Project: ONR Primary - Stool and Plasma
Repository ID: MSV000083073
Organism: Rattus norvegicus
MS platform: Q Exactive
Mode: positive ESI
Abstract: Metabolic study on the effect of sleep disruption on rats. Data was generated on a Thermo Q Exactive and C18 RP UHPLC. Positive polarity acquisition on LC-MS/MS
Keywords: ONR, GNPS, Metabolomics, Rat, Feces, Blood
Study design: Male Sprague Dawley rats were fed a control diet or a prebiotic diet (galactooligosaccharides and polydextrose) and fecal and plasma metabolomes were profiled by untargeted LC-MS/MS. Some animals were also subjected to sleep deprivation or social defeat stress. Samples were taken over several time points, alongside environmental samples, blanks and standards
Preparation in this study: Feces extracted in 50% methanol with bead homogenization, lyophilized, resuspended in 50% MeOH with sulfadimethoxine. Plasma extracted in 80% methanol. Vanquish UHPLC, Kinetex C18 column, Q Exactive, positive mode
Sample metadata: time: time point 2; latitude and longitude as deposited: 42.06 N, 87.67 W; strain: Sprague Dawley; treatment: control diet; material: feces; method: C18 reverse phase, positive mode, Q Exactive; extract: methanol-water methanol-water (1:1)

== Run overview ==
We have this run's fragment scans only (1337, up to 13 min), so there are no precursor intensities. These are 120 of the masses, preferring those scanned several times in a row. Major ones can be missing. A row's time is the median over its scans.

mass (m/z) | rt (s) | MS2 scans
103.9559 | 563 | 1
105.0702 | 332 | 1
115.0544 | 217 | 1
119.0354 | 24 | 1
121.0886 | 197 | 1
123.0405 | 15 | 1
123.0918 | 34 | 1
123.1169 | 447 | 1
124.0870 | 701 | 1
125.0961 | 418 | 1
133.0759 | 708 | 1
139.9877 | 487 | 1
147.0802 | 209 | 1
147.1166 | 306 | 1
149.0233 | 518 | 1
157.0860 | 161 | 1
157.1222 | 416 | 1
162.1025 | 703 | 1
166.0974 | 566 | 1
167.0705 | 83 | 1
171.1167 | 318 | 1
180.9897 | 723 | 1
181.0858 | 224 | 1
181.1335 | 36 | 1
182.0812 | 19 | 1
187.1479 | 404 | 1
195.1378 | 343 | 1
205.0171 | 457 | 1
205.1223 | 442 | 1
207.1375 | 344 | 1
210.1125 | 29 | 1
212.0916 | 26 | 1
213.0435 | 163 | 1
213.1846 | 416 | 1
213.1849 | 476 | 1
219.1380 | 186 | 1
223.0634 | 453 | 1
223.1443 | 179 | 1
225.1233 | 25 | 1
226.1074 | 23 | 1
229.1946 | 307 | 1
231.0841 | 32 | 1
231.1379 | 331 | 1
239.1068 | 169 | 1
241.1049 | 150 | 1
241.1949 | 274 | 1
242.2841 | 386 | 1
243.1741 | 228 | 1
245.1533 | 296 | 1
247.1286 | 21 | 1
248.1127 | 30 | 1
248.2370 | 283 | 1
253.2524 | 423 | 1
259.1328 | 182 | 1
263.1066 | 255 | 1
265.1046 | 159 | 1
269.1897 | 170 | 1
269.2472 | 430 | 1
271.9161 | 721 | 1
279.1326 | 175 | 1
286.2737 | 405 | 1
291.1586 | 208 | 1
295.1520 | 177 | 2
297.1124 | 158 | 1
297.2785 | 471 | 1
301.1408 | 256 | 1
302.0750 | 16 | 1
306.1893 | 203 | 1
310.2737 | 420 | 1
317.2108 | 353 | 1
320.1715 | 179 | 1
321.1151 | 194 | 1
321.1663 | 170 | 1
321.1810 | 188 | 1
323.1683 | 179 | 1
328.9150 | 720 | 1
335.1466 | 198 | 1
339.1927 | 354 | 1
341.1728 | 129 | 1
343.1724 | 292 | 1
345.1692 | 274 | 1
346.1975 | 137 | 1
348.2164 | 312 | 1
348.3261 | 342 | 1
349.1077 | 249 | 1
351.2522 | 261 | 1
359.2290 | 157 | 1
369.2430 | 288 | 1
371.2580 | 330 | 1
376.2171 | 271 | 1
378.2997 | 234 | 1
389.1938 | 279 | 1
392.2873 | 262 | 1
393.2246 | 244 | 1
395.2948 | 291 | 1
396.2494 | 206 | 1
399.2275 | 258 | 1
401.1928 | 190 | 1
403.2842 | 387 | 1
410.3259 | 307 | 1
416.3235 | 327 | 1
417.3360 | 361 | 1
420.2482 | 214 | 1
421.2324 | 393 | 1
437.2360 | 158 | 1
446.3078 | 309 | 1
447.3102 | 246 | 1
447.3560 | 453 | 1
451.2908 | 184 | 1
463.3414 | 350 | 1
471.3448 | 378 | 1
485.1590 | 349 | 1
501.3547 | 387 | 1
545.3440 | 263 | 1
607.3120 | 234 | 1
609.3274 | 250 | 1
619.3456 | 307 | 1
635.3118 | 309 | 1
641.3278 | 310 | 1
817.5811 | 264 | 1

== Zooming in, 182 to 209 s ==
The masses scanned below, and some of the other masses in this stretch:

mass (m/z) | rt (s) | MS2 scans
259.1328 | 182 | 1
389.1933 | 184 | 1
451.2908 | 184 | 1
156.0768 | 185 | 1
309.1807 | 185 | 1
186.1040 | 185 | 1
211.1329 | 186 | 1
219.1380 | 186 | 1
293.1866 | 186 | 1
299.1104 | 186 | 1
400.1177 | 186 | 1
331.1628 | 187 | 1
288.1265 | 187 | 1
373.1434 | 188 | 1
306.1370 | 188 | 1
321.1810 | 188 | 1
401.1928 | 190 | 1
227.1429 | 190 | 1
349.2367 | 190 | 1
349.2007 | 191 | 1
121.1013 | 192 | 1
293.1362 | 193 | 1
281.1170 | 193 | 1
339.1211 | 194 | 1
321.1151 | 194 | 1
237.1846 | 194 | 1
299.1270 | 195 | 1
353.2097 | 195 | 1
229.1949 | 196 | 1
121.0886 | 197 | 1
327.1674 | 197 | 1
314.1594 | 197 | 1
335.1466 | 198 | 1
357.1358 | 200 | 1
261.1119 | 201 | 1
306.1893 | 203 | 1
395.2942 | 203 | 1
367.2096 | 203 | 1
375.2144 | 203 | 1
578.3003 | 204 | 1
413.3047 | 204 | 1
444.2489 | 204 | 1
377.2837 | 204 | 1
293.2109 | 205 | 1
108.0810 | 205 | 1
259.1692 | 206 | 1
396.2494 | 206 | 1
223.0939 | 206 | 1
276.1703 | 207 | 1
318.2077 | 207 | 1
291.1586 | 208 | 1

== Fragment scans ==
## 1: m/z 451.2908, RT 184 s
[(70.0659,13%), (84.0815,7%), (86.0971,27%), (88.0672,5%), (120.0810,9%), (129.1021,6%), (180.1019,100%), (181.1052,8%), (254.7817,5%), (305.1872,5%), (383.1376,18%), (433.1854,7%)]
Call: By mass alone: 129.1021 C6H13N2O+, 120.0810 C8H10N+.

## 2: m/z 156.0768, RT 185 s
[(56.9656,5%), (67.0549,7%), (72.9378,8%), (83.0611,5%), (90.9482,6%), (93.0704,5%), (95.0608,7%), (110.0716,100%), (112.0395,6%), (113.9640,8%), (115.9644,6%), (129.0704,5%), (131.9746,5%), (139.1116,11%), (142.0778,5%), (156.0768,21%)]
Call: Ion C6H10N3O2+, likely [M+H]+ of C6H9N3O2; structure open.
Possible structures for C6H9N3O2 [M+H]+ (probability):
histidine, NC(Cc1c[nH]cn1)C(=O)O: 35%
3-Imidazolyl-alanine, NC(Cc1ncc[nH]1)C(=O)O: 4%
other: 61%
Annotated peaks:
67.0549 C5H7+ loss of CH3N3O2
83.0611 C4H7N2+ loss of C2H3NO2
95.0608 C5H7N2+ loss of CH3NO2
110.0716 C5H8N3+ loss of CH2O2
112.0395 C5H6NO2+ loss of CH4N2
156.0768 C6H10N3O2+ precursor

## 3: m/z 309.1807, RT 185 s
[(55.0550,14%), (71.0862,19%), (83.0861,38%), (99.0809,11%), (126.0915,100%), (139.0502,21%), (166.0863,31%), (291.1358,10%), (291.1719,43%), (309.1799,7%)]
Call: Ion C16H25N2O4+, likely [M+H]+ of C16H24N2O4; structure open. Class: Carboxylic acids and derivatives. A better scan would help confirm this.
Annotated peaks:
55.0550 C4H7+
71.0862 C5H11+
83.0861 C6H11+
99.0809 C6H11O+
126.0915 C7H12NO+
139.0502 C6H7N2O2+
166.0863 C9H12NO2+
309.1799 C16H25N2O4+ precursor

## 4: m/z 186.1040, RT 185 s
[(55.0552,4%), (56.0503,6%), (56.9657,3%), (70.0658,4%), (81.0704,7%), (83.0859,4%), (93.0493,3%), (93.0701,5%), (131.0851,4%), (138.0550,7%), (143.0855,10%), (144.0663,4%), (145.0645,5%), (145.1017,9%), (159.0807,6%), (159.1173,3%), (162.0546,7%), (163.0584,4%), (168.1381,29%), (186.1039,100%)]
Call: By mass alone: 145.1017 C11H13+, 145.0645 C10H9O+, 143.0855 C11H11+, 131.0851 C10H11+, 93.0701 C7H9+, 83.0859 C6H11+, 81.0704 C6H9+.

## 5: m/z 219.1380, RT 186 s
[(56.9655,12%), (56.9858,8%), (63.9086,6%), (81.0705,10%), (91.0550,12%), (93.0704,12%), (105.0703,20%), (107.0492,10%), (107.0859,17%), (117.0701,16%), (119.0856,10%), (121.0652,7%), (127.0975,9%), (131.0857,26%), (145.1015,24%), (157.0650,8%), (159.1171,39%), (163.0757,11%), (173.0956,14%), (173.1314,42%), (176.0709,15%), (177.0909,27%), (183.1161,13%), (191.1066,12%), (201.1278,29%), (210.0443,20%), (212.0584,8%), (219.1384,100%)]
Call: The ion is C14H19O2+.
Annotated peaks:
81.0705 C6H9+
91.0550 C7H7+
93.0704 C7H9+
105.0703 C8H9+
107.0492 C7H7O+
107.0859 C8H11+
117.0701 C9H9+
119.0856 C9H11+
121.0652 C8H9O+ loss of C6H10O
131.0857 C10H11+ loss of C4H8O2
145.1015 C11H13+ loss of C3H6O2
157.0650 C11H9O+
159.1171 C12H15+ loss of C2H4O2
163.0757 C10H11O2+ loss of C4H8
173.0956 C12H13O+ loss of C2H6O
177.0909 C11H13O2+ loss of C3H6
183.1161 C14H15+ loss of 2 H2O
191.1066 C12H15O2+ loss of C2H4
201.1278 C14H17O+ loss of H2O
219.1384 C14H19O2+ precursor

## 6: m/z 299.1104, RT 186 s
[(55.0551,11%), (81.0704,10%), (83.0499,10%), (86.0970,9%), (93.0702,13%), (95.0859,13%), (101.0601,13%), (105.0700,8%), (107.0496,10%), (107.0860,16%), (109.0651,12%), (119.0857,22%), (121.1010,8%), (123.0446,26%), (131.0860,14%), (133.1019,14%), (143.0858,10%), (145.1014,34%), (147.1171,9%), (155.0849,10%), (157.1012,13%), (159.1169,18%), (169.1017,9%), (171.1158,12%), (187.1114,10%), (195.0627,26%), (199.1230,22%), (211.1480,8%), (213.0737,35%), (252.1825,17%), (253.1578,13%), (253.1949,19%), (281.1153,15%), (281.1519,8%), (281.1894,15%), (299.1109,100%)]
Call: By mass alone: 169.1017 C13H13+, 159.1169 C12H15+, 157.1012 C12H13+, 147.1171 C11H15+, 145.1014 C11H13+, 143.0858 C11H11+, 131.0860 C10H11+, 123.0446 C7H7O2+, 121.1010 C9H13+, 119.0857 C9H11+, 109.0651 C7H9O+, 107.0860 C8H11+, 107.0496 C7H7O+, 105.0700 C8H9+, 101.0601 C5H9O2+, 95.0859 C7H11+, 93.0702 C7H9+, 86.0970 C5H12N+, 81.0704 C6H9+. Commonly read as 86.0970 (leucine or isoleucine immonium), though other structures fit.

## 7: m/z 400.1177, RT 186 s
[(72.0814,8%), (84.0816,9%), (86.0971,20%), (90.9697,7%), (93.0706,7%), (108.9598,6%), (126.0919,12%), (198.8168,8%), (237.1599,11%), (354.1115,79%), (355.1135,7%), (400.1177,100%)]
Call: Best ion formula, uncertain: C24H18NO5+. A better scan would help confirm this.

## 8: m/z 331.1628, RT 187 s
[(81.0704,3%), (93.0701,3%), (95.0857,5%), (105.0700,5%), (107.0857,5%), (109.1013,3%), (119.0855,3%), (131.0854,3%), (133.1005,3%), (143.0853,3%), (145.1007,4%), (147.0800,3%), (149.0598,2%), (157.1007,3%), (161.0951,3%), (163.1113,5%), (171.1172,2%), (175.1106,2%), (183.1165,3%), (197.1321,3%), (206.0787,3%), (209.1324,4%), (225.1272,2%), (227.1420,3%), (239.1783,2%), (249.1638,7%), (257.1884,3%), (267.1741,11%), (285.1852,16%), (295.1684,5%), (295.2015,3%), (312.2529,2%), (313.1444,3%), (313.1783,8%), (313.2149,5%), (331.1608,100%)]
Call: Comes out with scan 3, and the two masses fit one molecule, C16H24N2O4, as [M+H]+ there and [M+Na]+ here. Going by this scan only: By mass alone: 171.1172 C13H15+, 163.1113 C11H15O+, 147.0800 C10H11O+, 143.0853 C11H11+, 131.0854 C10H11+, 119.0855 C9H11+, 109.1013 C8H13+, 107.0857 C8H11+, 105.0700 C8H9+, 95.0857 C7H11+, 93.0701 C7H9+, 81.0704 C6H9+.

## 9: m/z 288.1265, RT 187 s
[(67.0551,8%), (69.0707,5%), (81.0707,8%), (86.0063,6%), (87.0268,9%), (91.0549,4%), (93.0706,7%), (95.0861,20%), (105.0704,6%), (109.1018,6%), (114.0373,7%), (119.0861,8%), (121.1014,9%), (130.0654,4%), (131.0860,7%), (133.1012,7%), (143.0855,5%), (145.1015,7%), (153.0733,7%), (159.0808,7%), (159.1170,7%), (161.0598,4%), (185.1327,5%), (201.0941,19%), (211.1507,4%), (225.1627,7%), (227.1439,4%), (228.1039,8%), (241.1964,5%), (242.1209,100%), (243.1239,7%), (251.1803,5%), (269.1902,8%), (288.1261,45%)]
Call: Best ion formula, uncertain: C13H22NO4S+. Class: Carboxylic acids and derivatives. A better scan would help confirm this.
Annotated peaks:
67.0551 C5H7+
69.0707 C5H9+
81.0707 C6H9+
86.0063 C3H4NS+
87.0268 C4H7S+
91.0549 C7H7+
93.0706 C7H9+
95.0861 C7H11+
105.0704 C8H9+
109.1018 C8H13+
114.0373 C5H8NS+
119.0861 C9H11+
121.1014 C9H13+
130.0654 C9H8N+
131.0860 C10H11+
133.1012 C10H13+
143.0855 C11H11+
145.1015 C11H13+
153.0733 C9H13S+
159.0808 C11H11O+
159.1170 C12H15+
161.0598 C10H9O2+
201.0941 C10H17O2S+ loss of C3H5NO2
242.1209 C12H20NO2S+ loss of CH2O2
288.1261 C13H22NO4S+ precursor

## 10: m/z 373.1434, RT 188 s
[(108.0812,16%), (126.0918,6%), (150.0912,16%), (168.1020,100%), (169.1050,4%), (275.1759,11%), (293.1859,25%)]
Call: By mass alone: 150.0912 C9H12NO+, 126.0918 C7H12NO+, 108.0812 C7H10N+.

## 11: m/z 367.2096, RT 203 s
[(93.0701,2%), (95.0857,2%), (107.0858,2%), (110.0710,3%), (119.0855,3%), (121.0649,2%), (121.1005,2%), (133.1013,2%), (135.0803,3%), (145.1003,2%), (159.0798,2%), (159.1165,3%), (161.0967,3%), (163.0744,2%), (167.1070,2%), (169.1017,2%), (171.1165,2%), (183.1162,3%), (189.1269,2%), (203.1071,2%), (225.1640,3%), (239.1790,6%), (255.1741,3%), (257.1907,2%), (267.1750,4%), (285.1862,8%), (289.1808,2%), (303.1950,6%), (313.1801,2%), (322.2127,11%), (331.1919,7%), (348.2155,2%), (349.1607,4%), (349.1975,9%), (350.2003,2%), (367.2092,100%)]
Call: Best ion formula, uncertain: C18H32NaO6+. A better scan would help confirm this.
Annotated peaks:
93.0701 C7H9+
95.0857 C7H11+
107.0858 C8H11+
119.0855 C9H11+
121.0649 C8H9O+
121.1005 C9H13+
133.1013 C10H13+
135.0803 C9H11O+
145.1003 C11H13+
159.0798 C11H11O+
159.1165 C12H15+
161.0967 C11H13O+
167.1070 C10H15O2+
169.1017 C13H13+
171.1165 C13H15+
183.1162 C14H15+
189.1269 C13H17O+
225.1640 C17H21+
289.1808 C18H25O3+
367.2092 C18H32NaO6+ precursor

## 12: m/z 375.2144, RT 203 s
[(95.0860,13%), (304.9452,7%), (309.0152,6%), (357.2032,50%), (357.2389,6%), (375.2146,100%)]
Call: The ion is C20H32NaO5+.
Annotated peaks:
95.0860 C7H11+
357.2032 C20H30NaO4+ loss of H2O
375.2146 C20H32NaO5+ precursor

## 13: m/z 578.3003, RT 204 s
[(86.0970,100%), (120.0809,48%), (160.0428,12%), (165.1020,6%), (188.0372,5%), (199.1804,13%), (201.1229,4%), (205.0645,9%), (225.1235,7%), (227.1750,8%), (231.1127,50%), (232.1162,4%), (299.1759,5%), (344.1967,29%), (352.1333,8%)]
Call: Best ion formula, uncertain: C28H44N5O6S+.
Annotated peaks:
86.0970 C5H12N+
120.0809 C8H10N+
160.0428 C6H10NO2S+
165.1020 C9H13N2O+
188.0372 C7H10NO3S+
199.1804 C11H23N2O+
201.1229 C9H17N2O3+
225.1235 C11H17N2O3+
227.1750 C12H23N2O2+
231.1127 C13H15N2O2+
352.1333 C16H22N3O4S+

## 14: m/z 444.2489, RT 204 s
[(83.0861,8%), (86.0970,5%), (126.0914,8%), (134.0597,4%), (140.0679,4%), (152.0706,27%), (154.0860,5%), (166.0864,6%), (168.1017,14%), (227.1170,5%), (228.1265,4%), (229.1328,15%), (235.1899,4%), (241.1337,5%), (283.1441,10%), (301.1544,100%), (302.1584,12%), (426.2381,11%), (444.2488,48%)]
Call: Ion C24H34N3O5+, likely [M+H]+ of C24H33N3O5; structure open.
Annotated peaks:
83.0861 C6H11+
86.0970 C5H12N+
126.0914 C7H12NO+
134.0597 C8H8NO+
152.0706 C8H10NO2+
154.0860 C8H12NO2+
166.0864 C9H12NO2+
168.1017 C9H14NO2+
229.1328 C14H17N2O+
235.1899 C12H27O4+
241.1337 C15H17N2O+
283.1441 C17H19N2O2+
301.1544 C17H21N2O3+
426.2381 C24H32N3O4+ loss of H2O
444.2488 C24H34N3O5+ precursor

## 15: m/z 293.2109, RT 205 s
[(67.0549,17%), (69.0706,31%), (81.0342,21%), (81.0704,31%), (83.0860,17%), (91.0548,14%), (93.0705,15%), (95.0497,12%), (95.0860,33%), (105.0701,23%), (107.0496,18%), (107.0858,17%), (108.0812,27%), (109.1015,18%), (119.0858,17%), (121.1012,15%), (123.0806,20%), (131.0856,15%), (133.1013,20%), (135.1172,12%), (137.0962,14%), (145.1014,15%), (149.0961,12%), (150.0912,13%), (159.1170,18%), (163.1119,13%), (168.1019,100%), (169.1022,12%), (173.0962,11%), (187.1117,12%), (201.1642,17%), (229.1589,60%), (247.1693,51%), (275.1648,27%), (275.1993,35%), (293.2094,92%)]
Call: Precursor loses C2H6O to 247.1693. By mass alone: 163.1119 C11H15O+, 159.1170 C12H15+, 149.0961 C10H13O+, 145.1014 C11H13+, 137.0962 C9H13O+, 135.1172 C10H15+, 133.1013 C10H13+, 131.0856 C10H11+, 123.0806 C8H11O+, 121.1012 C9H13+, 119.0858 C9H11+, 109.1015 C8H13+, 107.0858 C8H11+, 107.0496 C7H7O+, 105.0701 C8H9+, 95.0860 C7H11+, 95.0497 C6H7O+, 91.0548 C7H7+, 83.0860 C6H11+, 81.0704 C6H9+.

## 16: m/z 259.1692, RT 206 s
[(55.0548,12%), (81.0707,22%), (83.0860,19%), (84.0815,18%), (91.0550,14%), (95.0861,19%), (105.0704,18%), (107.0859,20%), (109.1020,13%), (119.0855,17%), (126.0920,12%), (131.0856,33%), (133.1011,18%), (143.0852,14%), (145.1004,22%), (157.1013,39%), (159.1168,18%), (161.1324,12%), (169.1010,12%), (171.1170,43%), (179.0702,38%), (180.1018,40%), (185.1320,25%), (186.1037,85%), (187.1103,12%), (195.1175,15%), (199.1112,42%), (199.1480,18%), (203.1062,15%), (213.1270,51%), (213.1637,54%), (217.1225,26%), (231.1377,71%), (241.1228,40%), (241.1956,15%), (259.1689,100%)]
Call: Precursor loses C2H4 to 231.1377, C3H6 to 217.1225, CH2O2 to 213.1637, C2H6O to 213.1270. By mass alone: 171.1170 C13H15+, 169.1010 C13H13+, 161.1324 C12H17+, 159.1168 C12H15+, 157.1013 C12H13+, 143.0852 C11H11+, 133.1011 C10H13+, 131.0856 C10H11+, 119.0855 C9H11+, 107.0859 C8H11+, 105.0704 C8H9+, 95.0861 C7H11+, 83.0860 C6H11+.

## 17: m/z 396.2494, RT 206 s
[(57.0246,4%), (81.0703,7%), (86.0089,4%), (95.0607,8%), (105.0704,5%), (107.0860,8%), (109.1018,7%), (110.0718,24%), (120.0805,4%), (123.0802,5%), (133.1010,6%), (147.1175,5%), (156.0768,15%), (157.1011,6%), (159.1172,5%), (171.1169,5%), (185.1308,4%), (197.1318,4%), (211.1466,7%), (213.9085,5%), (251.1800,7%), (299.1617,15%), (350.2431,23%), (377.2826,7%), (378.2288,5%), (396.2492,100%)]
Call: Best ion formula, uncertain: C20H34N3O5+.
Possible structures for C20H33N3O5 [M+H]+ (probability):
O=C(O)CCCCCCCCCCCCC(=O)NC(Cc1cnc[nH]1)C(=O)O (in silico): 11%
other: 89%
Annotated peaks:
81.0703 C6H9+
95.0607 C5H7N2+
105.0704 C8H9+
107.0860 C8H11+
109.1018 C8H13+
110.0718 C5H8N3+
120.0805 C8H10N+
123.0802 C8H11O+
133.1010 C10H13+
147.1175 C11H15+
156.0768 C6H10N3O2+
157.1011 C12H13+
159.1172 C12H15+
171.1169 C13H15+
197.1318 C15H17+
251.1800 C19H23+
350.2431 C19H32N3O3+ loss of CH2O2
396.2492 C20H34N3O5+ precursor

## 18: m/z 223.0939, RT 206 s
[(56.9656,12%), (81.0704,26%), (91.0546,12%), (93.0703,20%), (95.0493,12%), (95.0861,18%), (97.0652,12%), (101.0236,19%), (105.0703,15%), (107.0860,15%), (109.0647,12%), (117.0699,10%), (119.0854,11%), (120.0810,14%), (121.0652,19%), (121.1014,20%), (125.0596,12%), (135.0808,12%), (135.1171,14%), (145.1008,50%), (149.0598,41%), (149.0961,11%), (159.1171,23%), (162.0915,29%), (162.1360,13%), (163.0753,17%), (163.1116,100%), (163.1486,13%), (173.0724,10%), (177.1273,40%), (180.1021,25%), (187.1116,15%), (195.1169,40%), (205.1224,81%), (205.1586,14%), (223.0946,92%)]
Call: By mass alone: 125.0596 C7H9O2+, 121.1014 C9H13+, 120.0810 C8H10N+, 109.0647 C7H9O+, 107.0860 C8H11+, 101.0236 C4H5O3+, 97.0652 C6H9O+, 95.0861 C7H11+, 95.0493 C6H7O+, 93.0703 C7H9+, 81.0704 C6H9+.

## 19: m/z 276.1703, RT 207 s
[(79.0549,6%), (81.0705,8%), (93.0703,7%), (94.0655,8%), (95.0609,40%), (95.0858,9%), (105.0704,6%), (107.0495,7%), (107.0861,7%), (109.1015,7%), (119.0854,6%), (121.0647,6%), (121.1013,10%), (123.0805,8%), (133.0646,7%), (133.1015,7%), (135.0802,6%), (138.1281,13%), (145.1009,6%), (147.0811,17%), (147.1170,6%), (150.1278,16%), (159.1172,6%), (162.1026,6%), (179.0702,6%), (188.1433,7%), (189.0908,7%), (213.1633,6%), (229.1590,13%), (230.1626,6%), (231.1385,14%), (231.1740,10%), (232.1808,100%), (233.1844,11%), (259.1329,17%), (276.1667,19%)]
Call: The ion is C15H22N3O2+. A better scan would help confirm this.
Possible structures for C15H21N3O2 [M+H]+ (probability):
CCCCCc1cccn1C(Cc1cnc[nH]1)C(=O)O (in silico): 10%
other: 90%
Annotated peaks:
79.0549 C6H7+
81.0705 C6H9+
93.0703 C7H9+
94.0655 C6H8N+
95.0609 C5H7N2+
95.0858 C7H11+
105.0704 C8H9+
107.0495 C7H7O+
107.0861 C8H11+
109.1015 C8H13+
119.0854 C9H11+
121.0647 C8H9O+
121.1013 C9H13+
123.0805 C8H11O+
133.0646 C9H9O+
133.1015 C10H13+
135.0802 C9H11O+
138.1281 C9H16N+
145.1009 C11H13+
147.0811 C10H11O+
147.1170 C11H15+
150.1278 C10H16N+
159.1172 C12H15+
162.1026 C9H12N3+
188.1433 C13H18N+ loss of C2H4N2O2
189.0908 C12H13O2+ loss of C3H9N3
231.1740 C14H21N3+•
232.1808 C14H22N3+ loss of CO2

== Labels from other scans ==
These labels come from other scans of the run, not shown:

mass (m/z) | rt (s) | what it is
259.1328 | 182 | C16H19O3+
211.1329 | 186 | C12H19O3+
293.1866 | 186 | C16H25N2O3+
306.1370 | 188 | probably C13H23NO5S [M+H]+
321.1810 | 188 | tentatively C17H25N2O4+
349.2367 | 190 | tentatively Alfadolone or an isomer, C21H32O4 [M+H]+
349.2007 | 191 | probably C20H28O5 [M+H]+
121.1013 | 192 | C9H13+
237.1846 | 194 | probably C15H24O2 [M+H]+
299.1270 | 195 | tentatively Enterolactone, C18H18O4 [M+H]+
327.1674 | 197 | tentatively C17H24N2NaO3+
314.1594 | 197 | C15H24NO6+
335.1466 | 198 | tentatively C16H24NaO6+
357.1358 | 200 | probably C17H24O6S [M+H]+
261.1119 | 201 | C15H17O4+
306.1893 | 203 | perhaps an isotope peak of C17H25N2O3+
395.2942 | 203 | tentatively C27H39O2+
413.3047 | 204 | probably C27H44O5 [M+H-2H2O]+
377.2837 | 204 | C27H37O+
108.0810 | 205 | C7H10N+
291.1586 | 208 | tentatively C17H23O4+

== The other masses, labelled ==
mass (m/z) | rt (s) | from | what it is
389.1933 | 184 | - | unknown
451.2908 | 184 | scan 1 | unknown
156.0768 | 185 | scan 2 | probably C6H9N3O2 [M+H]+
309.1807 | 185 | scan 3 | probably C16H24N2O4 [M+H]+
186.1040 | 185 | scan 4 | unknown
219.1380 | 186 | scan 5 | C14H19O2+
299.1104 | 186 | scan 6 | unknown
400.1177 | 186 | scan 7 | tentatively C24H18NO5+
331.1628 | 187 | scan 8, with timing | probably [M+Na]+ of the molecule that gives 309.1807 (C16H24N2O4)
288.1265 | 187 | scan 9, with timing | probably [M+H-H2O]+ of the molecule that gives 306.1370 (C13H23NO5S)
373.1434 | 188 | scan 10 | unknown
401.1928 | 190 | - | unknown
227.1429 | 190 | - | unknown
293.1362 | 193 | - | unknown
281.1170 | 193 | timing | probably [M+H-H2O]+ of the molecule that gives 299.1270 (tentatively Enterolactone)
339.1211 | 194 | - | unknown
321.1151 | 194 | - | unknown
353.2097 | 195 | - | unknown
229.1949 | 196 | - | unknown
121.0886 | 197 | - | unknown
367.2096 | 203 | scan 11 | tentatively C18H32NaO6+
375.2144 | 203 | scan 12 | C20H32NaO5+
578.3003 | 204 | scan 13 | tentatively C28H44N5O6S+
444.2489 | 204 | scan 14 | probably C24H33N3O5 [M+H]+
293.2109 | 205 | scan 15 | unknown
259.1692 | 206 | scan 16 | unknown
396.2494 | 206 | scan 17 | tentatively C20H34N3O5+
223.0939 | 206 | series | likely an ethoxylated polymer, one of a series 44.026 Da apart in neutral mass
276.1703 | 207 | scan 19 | probably C15H22N3O2+
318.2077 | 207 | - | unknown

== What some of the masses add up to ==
- At 185 s, 2 masses probably come from one molecule, C16H24N2O4: 309.1807 [M+H]+ and 331.1628 [M+Na]+.
- At 188 s, 2 masses probably come from one molecule, C13H23NO5S: 306.1370 [M+H]+ and 288.1265 [M+H-H2O]+.
- At 195 s, 2 masses probably come from one molecule, tentatively Enterolactone (C18H18O4): 299.1270 [M+H]+ and 281.1170 [M+H-H2O]+.